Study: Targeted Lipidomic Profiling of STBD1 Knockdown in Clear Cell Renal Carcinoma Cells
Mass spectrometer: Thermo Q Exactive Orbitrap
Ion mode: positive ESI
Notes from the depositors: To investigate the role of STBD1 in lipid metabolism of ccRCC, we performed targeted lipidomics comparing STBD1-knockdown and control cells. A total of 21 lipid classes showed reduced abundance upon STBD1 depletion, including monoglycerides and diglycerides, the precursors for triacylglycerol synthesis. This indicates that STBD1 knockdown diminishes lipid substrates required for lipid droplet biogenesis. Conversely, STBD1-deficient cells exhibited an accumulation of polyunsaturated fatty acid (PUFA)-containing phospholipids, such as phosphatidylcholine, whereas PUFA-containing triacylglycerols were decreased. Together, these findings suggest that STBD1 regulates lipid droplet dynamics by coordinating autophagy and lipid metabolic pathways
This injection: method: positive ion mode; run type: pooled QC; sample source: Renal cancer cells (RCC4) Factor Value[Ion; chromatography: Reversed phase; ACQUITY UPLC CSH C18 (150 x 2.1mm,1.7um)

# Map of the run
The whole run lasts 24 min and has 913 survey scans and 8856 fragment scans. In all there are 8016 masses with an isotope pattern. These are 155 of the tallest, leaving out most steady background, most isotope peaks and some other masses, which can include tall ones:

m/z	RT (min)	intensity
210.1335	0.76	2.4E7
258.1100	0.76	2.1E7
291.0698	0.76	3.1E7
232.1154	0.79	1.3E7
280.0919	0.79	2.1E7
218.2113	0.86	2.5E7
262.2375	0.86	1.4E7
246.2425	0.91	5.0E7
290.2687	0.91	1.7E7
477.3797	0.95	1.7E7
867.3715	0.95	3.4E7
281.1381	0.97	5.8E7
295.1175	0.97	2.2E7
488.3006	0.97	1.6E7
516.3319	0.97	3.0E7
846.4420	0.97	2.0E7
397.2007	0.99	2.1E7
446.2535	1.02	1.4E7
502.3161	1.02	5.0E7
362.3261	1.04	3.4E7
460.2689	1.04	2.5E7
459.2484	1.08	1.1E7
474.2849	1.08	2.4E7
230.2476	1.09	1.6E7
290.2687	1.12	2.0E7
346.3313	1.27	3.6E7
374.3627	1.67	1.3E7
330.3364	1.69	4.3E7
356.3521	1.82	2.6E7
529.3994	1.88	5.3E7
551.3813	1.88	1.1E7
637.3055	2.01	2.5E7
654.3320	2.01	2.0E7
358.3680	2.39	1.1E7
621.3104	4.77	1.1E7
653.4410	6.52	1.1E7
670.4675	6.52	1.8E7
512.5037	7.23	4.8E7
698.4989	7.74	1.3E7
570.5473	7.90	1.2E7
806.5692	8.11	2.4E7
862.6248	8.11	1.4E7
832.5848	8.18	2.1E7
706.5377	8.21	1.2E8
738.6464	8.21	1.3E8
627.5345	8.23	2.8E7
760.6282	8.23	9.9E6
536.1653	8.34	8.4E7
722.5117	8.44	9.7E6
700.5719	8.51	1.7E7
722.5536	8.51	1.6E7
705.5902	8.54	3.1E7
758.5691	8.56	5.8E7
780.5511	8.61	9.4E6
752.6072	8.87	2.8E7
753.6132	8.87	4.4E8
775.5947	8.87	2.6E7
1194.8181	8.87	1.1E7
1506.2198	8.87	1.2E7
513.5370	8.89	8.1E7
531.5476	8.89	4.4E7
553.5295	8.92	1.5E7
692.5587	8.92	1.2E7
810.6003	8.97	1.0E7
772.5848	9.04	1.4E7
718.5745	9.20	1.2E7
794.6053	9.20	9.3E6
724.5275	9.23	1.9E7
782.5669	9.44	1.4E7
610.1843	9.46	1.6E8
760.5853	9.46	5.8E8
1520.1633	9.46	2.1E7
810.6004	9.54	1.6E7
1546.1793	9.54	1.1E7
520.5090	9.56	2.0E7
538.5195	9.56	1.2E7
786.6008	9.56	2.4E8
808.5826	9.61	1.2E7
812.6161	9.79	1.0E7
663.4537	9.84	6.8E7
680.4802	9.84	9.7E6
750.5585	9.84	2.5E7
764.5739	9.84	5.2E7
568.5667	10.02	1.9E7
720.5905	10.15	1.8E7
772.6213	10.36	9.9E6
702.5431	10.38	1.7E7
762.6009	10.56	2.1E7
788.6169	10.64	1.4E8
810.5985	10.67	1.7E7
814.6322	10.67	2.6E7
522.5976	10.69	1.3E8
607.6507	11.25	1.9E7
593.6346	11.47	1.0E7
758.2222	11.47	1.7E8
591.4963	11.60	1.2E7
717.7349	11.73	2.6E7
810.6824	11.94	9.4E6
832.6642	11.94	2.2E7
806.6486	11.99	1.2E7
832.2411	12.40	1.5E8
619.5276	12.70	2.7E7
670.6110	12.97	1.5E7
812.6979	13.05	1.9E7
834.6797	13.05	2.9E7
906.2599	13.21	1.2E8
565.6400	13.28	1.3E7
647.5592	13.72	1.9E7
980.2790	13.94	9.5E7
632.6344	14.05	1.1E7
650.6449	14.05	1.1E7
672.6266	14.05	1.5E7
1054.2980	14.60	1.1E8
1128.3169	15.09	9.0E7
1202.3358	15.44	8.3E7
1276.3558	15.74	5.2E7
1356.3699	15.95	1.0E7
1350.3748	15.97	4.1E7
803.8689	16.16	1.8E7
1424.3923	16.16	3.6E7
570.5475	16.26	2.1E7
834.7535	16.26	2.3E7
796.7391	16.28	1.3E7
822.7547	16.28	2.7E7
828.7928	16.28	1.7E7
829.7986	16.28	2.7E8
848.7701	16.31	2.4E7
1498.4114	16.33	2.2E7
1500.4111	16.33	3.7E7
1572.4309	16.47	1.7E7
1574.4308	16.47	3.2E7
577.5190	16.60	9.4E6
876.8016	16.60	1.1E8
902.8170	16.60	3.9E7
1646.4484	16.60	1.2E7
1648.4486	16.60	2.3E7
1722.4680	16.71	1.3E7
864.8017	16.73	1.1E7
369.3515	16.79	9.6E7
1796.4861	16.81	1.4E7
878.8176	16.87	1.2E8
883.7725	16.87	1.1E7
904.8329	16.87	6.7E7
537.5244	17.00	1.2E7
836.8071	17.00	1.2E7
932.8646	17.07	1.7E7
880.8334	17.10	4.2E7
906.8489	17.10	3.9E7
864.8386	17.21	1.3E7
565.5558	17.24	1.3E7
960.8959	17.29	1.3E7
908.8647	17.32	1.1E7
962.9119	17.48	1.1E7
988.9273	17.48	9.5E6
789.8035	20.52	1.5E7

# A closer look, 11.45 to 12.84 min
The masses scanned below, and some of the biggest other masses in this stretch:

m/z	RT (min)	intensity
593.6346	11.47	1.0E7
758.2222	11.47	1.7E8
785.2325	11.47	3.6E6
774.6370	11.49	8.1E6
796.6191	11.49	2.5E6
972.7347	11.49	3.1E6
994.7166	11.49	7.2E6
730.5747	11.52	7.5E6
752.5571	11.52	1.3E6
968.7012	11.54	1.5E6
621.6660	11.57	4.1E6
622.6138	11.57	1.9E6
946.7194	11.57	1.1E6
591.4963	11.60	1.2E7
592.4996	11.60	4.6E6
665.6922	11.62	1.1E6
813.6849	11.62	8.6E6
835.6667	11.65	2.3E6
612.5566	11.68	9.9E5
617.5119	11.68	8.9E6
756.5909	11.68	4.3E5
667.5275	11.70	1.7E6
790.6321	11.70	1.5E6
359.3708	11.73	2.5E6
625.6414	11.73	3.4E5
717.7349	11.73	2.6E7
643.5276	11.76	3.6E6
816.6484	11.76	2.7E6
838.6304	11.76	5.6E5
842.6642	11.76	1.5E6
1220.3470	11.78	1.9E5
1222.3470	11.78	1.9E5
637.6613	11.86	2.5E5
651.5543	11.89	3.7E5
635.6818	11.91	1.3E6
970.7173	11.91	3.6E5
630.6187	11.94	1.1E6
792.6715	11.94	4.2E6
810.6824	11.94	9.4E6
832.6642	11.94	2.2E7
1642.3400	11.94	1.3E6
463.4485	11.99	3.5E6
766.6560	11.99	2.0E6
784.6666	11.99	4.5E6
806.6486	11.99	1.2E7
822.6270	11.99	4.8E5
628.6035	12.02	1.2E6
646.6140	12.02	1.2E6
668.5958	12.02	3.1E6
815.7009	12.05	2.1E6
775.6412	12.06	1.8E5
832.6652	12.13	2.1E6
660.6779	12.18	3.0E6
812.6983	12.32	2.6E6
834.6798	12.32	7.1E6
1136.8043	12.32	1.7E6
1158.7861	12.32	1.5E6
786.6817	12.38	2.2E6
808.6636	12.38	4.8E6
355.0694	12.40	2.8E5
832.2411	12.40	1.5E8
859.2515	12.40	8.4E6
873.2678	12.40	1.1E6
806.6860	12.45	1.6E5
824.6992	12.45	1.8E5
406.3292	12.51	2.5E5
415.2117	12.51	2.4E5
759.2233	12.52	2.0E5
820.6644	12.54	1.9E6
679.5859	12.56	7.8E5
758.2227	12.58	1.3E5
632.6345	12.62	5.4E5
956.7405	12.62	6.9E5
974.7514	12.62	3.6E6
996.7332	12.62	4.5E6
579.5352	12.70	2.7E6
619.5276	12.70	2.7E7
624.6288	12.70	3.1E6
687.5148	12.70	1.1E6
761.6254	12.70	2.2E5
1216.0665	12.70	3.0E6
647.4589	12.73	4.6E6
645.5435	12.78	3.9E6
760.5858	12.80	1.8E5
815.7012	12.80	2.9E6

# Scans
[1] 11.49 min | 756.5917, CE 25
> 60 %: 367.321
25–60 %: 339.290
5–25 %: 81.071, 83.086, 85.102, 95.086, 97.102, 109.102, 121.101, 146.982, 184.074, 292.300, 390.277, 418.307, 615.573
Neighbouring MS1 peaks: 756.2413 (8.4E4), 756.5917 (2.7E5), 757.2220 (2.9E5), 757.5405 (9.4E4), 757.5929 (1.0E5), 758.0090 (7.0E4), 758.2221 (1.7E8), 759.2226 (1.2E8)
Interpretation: The ion is C43H83NO7P+.

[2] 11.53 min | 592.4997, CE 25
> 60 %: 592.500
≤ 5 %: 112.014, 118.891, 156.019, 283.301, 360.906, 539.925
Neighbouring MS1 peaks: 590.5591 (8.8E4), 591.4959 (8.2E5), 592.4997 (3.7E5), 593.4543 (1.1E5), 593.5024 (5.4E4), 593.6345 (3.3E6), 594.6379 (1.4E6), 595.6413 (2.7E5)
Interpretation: Ion formula probably C35H68NaO5+. What was isolated is the M+1 isotope of that ion.

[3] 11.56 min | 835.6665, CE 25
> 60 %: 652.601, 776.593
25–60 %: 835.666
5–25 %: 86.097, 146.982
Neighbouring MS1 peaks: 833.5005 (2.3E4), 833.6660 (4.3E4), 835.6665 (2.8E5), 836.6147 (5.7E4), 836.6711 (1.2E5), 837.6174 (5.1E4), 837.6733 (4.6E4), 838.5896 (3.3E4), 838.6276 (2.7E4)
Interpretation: The ion is C47H93N2NaO6P+.

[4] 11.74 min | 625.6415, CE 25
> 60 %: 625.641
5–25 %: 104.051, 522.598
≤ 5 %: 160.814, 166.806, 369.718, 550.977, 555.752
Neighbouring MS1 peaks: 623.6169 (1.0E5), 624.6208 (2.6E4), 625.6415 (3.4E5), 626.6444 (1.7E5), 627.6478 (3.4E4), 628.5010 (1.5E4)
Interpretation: Reads as inorganic or metal-containing ion.

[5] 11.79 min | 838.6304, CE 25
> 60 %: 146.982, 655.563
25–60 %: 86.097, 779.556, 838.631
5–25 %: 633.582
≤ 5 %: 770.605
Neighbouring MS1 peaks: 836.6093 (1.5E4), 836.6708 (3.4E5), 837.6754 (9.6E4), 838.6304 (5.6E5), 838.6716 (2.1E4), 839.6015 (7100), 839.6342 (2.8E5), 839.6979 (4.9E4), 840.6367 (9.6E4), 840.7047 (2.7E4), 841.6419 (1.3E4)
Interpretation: Likely the lipid PC 38:1 (C46H90NO8P, [M+Na]+). This ion alone may not settle the call.

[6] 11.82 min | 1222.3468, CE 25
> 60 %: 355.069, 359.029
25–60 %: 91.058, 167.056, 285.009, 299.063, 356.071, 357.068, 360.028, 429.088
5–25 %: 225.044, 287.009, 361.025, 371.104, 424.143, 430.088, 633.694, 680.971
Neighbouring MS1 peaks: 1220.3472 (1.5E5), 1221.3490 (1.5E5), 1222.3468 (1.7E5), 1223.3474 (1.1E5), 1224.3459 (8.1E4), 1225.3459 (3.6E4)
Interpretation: Reads as siloxane background ion.

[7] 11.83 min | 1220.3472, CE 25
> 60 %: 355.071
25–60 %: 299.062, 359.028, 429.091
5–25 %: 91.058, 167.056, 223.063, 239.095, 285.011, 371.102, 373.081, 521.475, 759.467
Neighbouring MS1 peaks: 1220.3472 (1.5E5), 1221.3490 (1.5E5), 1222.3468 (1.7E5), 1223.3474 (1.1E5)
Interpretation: Reads as siloxane background ion.

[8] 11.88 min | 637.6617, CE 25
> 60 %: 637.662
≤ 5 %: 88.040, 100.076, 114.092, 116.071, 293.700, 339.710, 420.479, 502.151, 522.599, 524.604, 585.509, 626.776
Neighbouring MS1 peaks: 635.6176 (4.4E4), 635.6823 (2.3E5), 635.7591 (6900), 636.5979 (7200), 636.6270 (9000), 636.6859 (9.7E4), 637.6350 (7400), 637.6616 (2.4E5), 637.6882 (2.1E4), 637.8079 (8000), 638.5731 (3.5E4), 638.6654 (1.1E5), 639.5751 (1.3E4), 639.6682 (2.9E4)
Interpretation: Ranked ion formulas (unconfirmed): C41H85N2O2+, score 0.67. The first would be C41H84N2O2 as [M+H]+. Small ions: 116.071 C5H10NO2+, 114.092 C6H12NO+, 100.076 C5H10NO+, 88.040 C3H6NO2+.

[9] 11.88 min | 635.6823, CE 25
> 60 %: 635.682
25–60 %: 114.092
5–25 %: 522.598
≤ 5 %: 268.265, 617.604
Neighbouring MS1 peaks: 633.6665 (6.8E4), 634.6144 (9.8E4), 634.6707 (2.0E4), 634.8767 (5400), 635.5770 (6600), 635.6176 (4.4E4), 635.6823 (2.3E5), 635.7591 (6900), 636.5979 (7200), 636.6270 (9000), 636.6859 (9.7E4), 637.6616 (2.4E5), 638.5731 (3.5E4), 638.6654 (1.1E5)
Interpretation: Ranked ion formulas (unconfirmed): C42H87N2O+, score 0.75. The first would be C42H86N2O as [M+H]+. Small ions: 114.092 C6H12NO+.

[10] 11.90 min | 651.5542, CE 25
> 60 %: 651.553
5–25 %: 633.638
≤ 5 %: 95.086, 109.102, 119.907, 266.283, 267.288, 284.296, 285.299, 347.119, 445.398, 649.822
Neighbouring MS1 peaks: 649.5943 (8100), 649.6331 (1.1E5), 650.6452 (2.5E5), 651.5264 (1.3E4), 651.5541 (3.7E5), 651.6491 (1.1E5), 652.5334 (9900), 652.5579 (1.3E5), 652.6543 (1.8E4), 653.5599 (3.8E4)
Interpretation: Small ions: 109.102 C8H13+, 95.086 C7H11+.

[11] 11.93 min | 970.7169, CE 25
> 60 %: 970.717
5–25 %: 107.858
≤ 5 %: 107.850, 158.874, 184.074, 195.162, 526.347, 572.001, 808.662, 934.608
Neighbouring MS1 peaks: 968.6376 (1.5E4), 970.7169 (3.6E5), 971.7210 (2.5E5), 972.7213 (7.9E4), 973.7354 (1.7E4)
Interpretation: The ion is C52H101NNaO13+. This ion alone may not settle the call.

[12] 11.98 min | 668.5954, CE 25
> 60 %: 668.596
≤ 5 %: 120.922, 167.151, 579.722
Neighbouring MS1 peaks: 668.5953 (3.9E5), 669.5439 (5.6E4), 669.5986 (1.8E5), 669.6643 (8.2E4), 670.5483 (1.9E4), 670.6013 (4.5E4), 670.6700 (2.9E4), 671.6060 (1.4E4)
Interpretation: The ion is C42H79NNaO3+. This ion alone may not settle the call.

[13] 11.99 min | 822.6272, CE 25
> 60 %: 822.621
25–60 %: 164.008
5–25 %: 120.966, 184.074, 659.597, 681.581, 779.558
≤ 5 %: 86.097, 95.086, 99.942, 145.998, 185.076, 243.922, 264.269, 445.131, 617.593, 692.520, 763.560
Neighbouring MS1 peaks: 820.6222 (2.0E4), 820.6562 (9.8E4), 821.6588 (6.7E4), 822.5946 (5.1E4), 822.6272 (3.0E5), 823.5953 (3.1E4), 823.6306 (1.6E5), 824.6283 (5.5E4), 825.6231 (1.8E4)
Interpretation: Small ions: 95.086 C7H11+, 86.097 C5H12N+.

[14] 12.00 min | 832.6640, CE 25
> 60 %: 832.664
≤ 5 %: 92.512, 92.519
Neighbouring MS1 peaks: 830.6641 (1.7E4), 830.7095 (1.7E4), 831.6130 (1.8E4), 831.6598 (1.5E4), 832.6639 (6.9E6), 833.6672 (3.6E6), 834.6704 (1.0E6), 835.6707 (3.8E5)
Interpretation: The ion is C48H91NNaO8+. This ion alone may not settle the call.

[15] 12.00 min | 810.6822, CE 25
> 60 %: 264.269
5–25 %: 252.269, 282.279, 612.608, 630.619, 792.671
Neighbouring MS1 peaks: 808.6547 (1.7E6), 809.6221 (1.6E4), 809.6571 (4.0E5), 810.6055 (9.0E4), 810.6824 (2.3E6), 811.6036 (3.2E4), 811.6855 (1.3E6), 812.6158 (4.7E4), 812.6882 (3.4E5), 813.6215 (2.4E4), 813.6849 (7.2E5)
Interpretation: Comes out with scan 14, and together they fit one molecule, C48H91NO8, as [M+Na]+ there and [M+H]+ here. HexCer 18:1;O2/24:1, C48H91NO8, [M+H]+; hexosylceramide by its class-specific fragments.

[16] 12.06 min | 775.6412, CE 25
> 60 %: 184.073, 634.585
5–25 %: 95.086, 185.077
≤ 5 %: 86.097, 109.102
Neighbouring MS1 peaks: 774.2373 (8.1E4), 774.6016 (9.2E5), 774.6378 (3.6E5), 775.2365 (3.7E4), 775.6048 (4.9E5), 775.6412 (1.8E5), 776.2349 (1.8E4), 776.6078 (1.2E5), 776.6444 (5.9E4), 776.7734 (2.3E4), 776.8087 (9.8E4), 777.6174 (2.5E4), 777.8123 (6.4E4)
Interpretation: [M+H]+ of PC O-36:1, C44H88NO7P. What was isolated is the M+1 isotope of that ion. The spectrum may be mixed.

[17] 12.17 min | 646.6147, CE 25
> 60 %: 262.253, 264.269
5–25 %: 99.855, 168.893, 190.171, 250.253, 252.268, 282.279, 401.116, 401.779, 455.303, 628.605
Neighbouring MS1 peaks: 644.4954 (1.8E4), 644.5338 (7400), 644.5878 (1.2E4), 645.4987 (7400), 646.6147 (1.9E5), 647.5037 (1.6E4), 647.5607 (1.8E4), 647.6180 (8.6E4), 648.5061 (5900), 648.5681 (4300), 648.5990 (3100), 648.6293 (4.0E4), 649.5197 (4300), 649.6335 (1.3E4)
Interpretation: [M+H]+ of Cer 42:3;O2, C42H79NO3 (rule-based lipid annotation). Only the total of carbons and double bonds is known.

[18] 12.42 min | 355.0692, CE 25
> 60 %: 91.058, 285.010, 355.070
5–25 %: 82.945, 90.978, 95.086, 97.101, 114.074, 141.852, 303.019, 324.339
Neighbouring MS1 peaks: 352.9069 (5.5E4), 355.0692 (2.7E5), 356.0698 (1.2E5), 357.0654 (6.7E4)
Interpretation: Small ions: 97.101 C7H13+, 95.086 C7H11+.

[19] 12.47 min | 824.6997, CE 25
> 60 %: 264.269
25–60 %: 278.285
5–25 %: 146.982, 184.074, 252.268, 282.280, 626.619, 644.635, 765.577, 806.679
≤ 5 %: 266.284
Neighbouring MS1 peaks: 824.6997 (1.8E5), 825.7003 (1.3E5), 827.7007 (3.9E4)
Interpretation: Level 3: HexCer 43:2;O2 | C49H93NO8 | [M+H]+.

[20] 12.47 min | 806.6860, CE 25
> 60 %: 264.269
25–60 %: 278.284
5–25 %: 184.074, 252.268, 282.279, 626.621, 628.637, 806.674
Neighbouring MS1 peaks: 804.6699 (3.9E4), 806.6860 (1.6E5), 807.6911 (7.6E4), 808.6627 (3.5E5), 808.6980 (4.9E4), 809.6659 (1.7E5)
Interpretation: Comes out with scan 19, and together they fit one molecule, C49H93NO8, as [M+H]+ there and [M+H-H2O]+ here. So this ion is probably C49H92NO7+.

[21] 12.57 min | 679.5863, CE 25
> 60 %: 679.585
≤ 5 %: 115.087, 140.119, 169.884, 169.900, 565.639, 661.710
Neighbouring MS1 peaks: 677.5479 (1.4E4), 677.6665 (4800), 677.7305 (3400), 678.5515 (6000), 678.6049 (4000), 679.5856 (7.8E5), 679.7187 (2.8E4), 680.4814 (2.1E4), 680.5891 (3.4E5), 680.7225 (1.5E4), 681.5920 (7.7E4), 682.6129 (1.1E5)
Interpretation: Reads as inorganic or metal-containing ion.

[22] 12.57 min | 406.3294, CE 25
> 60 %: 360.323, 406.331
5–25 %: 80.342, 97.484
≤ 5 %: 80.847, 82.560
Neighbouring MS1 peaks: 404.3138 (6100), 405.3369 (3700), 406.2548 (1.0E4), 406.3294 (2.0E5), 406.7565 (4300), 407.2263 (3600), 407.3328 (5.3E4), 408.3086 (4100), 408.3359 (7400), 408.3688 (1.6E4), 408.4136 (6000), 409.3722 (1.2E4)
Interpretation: Ion formula probably C23H45NNaO3+. A better scan would help confirm this.

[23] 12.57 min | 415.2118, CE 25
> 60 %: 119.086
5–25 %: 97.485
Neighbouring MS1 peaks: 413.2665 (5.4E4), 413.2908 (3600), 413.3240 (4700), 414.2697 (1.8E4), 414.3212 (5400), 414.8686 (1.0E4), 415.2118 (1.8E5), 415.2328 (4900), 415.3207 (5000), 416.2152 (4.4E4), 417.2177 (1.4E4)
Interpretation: Ion formula probably C24H31O6+.
Candidates for C24H30O6 [M+H]+, with the chance of each: CCc1ccc(C2OC3COC(c4ccc(CC)cc4)OC3C(C(O)CO)O2)cc1: 0.27; Dimethyldibenzylidene sorbitol, Cc1ccc(C2OC3COC(c4ccc(C)c(C)c4)OC3C(C(O)CO)O2)cc1C: 0.11; not listed: 0.62

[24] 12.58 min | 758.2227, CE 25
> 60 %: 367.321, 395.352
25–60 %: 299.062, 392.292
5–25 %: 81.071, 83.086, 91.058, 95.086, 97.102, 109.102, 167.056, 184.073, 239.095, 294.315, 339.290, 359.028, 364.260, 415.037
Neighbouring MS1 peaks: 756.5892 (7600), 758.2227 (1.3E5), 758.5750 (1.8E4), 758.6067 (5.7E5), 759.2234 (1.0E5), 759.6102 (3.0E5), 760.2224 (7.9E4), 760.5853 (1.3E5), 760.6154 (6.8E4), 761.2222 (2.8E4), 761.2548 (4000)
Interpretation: Small ions: 109.102 C8H13+, 97.102 C7H13+, 95.086 C7H11+, 83.086 C6H11+, 81.071 C6H9+. The spectrum may be mixed.

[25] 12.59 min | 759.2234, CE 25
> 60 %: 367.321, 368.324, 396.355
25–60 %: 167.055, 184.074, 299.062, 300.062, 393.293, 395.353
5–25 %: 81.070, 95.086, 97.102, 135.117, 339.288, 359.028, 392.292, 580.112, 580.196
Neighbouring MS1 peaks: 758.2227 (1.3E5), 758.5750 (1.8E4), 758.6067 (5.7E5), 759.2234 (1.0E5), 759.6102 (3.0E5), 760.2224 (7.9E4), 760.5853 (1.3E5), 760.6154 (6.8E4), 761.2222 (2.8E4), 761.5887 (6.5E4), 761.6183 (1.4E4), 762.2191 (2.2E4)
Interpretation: Small ions: 97.102 C7H13+, 95.086 C7H11+, 81.070 C6H9+. The spectrum may be mixed.

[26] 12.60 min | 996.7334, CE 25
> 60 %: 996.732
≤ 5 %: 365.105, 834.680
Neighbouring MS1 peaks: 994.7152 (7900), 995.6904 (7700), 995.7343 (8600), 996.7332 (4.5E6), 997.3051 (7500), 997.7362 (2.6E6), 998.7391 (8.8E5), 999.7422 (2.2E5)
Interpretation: The ion is C54H103NNaO13+.

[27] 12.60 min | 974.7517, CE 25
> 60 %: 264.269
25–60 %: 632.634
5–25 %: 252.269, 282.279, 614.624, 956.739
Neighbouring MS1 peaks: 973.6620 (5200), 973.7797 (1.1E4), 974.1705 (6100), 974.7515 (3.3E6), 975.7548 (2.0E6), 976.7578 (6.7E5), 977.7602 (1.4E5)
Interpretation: The ion is C54H104NO13+.

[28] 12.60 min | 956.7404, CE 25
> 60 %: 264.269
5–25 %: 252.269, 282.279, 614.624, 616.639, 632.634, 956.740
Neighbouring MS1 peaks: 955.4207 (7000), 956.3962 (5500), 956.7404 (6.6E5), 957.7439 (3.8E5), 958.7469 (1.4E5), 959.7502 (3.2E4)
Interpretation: Appears at about the same time as scan 27, and together they fit one molecule, C54H103NO13, as [M+H]+ there and [M+H-H2O]+ here. That would make the ion C54H102NO12+.

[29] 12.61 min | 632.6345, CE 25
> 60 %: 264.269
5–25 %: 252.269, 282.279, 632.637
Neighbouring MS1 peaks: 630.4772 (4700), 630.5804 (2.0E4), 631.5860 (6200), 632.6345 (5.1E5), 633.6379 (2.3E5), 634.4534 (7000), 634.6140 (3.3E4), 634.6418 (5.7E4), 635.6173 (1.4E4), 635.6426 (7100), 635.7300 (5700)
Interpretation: The ion is C42H82NO2+.

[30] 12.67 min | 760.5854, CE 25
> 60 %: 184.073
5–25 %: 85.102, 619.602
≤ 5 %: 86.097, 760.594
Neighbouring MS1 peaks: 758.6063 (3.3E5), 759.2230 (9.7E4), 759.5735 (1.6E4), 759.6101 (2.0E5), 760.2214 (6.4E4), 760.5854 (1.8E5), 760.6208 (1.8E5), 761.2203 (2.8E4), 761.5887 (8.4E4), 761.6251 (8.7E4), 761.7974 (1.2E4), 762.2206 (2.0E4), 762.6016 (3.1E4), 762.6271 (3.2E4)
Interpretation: Likely formula C42H82NO8P ([M+H]+, ion C42H83NO8P+). Class: Glycerophospholipids. The spectrum may be mixed.

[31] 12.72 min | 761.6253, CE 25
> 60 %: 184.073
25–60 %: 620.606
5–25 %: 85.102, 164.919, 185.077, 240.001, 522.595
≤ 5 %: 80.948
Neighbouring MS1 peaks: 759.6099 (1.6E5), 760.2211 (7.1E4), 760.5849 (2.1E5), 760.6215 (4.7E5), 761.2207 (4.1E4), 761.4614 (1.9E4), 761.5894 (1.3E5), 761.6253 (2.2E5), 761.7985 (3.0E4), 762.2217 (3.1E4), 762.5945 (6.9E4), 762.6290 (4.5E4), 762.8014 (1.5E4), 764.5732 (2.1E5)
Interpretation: The ion is C43H87NO7P+. Class: Glycerophospholipids. What was isolated is the M+1 isotope of that ion.

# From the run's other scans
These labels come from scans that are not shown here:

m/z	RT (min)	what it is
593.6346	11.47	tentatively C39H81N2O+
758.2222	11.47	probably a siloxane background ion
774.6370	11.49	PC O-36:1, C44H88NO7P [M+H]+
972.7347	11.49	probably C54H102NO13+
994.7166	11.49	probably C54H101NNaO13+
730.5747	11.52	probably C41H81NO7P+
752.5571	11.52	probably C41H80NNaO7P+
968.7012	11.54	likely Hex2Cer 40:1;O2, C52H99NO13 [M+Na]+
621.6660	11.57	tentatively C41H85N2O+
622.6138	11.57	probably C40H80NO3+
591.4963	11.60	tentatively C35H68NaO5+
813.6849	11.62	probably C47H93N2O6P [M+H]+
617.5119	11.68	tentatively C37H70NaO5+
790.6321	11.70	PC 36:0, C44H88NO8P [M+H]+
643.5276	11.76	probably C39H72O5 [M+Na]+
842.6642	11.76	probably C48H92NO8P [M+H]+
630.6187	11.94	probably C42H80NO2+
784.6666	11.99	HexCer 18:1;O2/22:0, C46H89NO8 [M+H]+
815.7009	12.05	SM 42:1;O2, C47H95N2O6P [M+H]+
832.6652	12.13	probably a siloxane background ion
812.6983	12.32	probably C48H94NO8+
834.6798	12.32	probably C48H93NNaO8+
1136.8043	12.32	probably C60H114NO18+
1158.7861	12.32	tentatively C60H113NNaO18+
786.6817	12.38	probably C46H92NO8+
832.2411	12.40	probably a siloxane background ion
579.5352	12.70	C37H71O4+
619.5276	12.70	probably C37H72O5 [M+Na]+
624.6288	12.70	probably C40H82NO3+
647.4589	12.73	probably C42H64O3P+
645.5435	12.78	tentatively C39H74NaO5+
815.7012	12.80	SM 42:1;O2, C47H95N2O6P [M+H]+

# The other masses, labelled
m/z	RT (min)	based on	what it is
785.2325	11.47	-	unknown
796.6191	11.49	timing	probably [M+Na]+ of the molecule that gives 774.6370 (PC O-36:1)
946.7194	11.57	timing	probably [M+H]+ of the molecule that gives 968.7012 (likely Hex2Cer 40:1;O2)
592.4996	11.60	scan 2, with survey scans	probably an isotope peak of 591.4963
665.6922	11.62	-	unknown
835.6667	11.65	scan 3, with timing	probably [M+Na]+ of the molecule that gives 813.6849 (C47H93N2O6P)
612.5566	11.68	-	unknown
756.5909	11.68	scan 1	probably C43H83NO7P+
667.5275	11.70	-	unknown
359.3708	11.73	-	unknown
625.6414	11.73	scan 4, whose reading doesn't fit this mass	unknown
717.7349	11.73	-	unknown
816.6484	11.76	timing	probably [M+H]+ of the molecule that gives 838.6304 (likely PC 38:1)
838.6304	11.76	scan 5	likely PC 38:1, C46H90NO8P [M+Na]+
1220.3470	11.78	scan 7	probably a siloxane background ion
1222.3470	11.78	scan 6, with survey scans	probably an isotope peak of 1220.3470
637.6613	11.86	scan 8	unknown
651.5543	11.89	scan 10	unknown
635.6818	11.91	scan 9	unknown
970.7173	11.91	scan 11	probably C52H101NNaO13+
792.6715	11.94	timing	probably [M+H-H2O]+ of the molecule that gives 810.6824 (HexCer 18:1;O2/24:1)
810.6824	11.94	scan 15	HexCer 18:1;O2/24:1, C48H91NO8 [M+H]+
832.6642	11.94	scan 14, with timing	probably [M+Na]+ of the molecule that gives 810.6824 (HexCer 18:1;O2/24:1)
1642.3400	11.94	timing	probably [2M+Na]+ of the molecule that gives 810.6824 (HexCer 18:1;O2/24:1)
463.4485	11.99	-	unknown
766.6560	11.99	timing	probably [M+H-H2O]+ of the molecule that gives 784.6666 (HexCer 18:1;O2/22:0)
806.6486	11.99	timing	probably [M+Na]+ of the molecule that gives 784.6666 (HexCer 18:1;O2/22:0)
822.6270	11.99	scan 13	unknown
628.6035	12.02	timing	probably [M+H-H2O]+ of the molecule that gives 646.6140 (Cer 42:3;O2)
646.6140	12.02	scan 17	Cer 42:3;O2, C42H79NO3 [M+H]+
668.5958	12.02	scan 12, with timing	probably [M+Na]+ of the molecule that gives 646.6140 (Cer 42:3;O2)
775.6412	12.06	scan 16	perhaps an isotope peak of C44H89NO7P+
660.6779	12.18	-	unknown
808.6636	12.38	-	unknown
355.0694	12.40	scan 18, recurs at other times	unknown (perhaps background, or a peak's tail)
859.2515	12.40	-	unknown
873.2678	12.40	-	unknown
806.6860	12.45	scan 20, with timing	probably [M+H-H2O]+ of the molecule that gives 824.6992 (HexCer 43:2;O2)
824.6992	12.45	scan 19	HexCer 43:2;O2, C49H93NO8 [M+H]+
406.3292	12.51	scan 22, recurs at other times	tentatively C23H45NNaO3+ (perhaps background, or a peak's tail)
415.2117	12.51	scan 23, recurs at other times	tentatively C24H31O6+ (perhaps background, or a peak's tail)
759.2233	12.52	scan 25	unknown
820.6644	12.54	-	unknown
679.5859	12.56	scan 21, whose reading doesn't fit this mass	unknown
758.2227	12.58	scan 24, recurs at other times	unknown (perhaps background, or a peak's tail)
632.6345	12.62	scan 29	probably C42H82NO2+
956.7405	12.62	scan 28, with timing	probably [M+H-H2O]+ of the molecule that gives 974.7514 (C54H103NO13)
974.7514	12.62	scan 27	probably C54H104NO13+, which with 996.7332 and 956.7405 fits [M+H]+ of C54H103NO13
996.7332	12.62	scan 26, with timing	probably [M+Na]+ of the molecule that gives 974.7514 (C54H103NO13)
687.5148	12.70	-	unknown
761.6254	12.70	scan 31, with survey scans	probably an isotope peak of 760.6213
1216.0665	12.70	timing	probably [2M+Na]+ of the molecule that gives 619.5276 (C37H72O5)
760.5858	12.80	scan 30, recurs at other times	probably C42H82NO8P [M+H]+ (the spectrum may be mixed) (perhaps background, or a peak's tail)

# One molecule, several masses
- At 11.49 min, 2 masses probably come from one molecule, PC O-36:1 (C44H88NO7P): 774.6370 [M+H]+ and 796.6191 [M+Na]+.
- At 11.54 min, 2 masses probably come from one molecule, likely Hex2Cer 40:1;O2 (C52H99NO13): 968.7012 [M+Na]+ and 946.7194 [M+H]+.
- At 11.62 min, 2 masses probably come from one molecule, C47H93N2O6P: 813.6849 [M+H]+ and 835.6667 [M+Na]+.
- At 11.76 min, 2 masses probably come from one molecule, likely PC 38:1 (C46H90NO8P): 838.6304 [M+Na]+ and 816.6484 [M+H]+.
- At 11.94 min, 4 masses probably come from one molecule, HexCer 18:1;O2/24:1 (C48H91NO8): 810.6824 [M+H]+, 832.6642 [M+Na]+, 792.6715 [M+H-H2O]+ and 1642.3400 [2M+Na]+.
- At 11.99 min, 3 masses probably come from one molecule, HexCer 18:1;O2/22:0 (C46H89NO8): 784.6666 [M+H]+, 806.6486 [M+Na]+ and 766.6560 [M+H-H2O]+.
- At 12.02 min, 3 masses probably come from one molecule, Cer 42:3;O2 (C42H79NO3): 646.6140 [M+H]+, 668.5958 [M+Na]+ and 628.6035 [M+H-H2O]+.
- At 12.45 min, 2 masses probably come from one molecule, HexCer 43:2;O2 (C49H93NO8): 824.6992 [M+H]+ and 806.6860 [M+H-H2O]+.
- At 12.62 min, 3 masses probably come from one molecule, C54H103NO13: 974.7514 [M+H]+, 996.7332 [M+Na]+ and 956.7405 [M+H-H2O]+.
- At 12.70 min, 2 masses probably come from one molecule, C37H72O5: 619.5276 [M+Na]+ and 1216.0665 [2M+Na]+.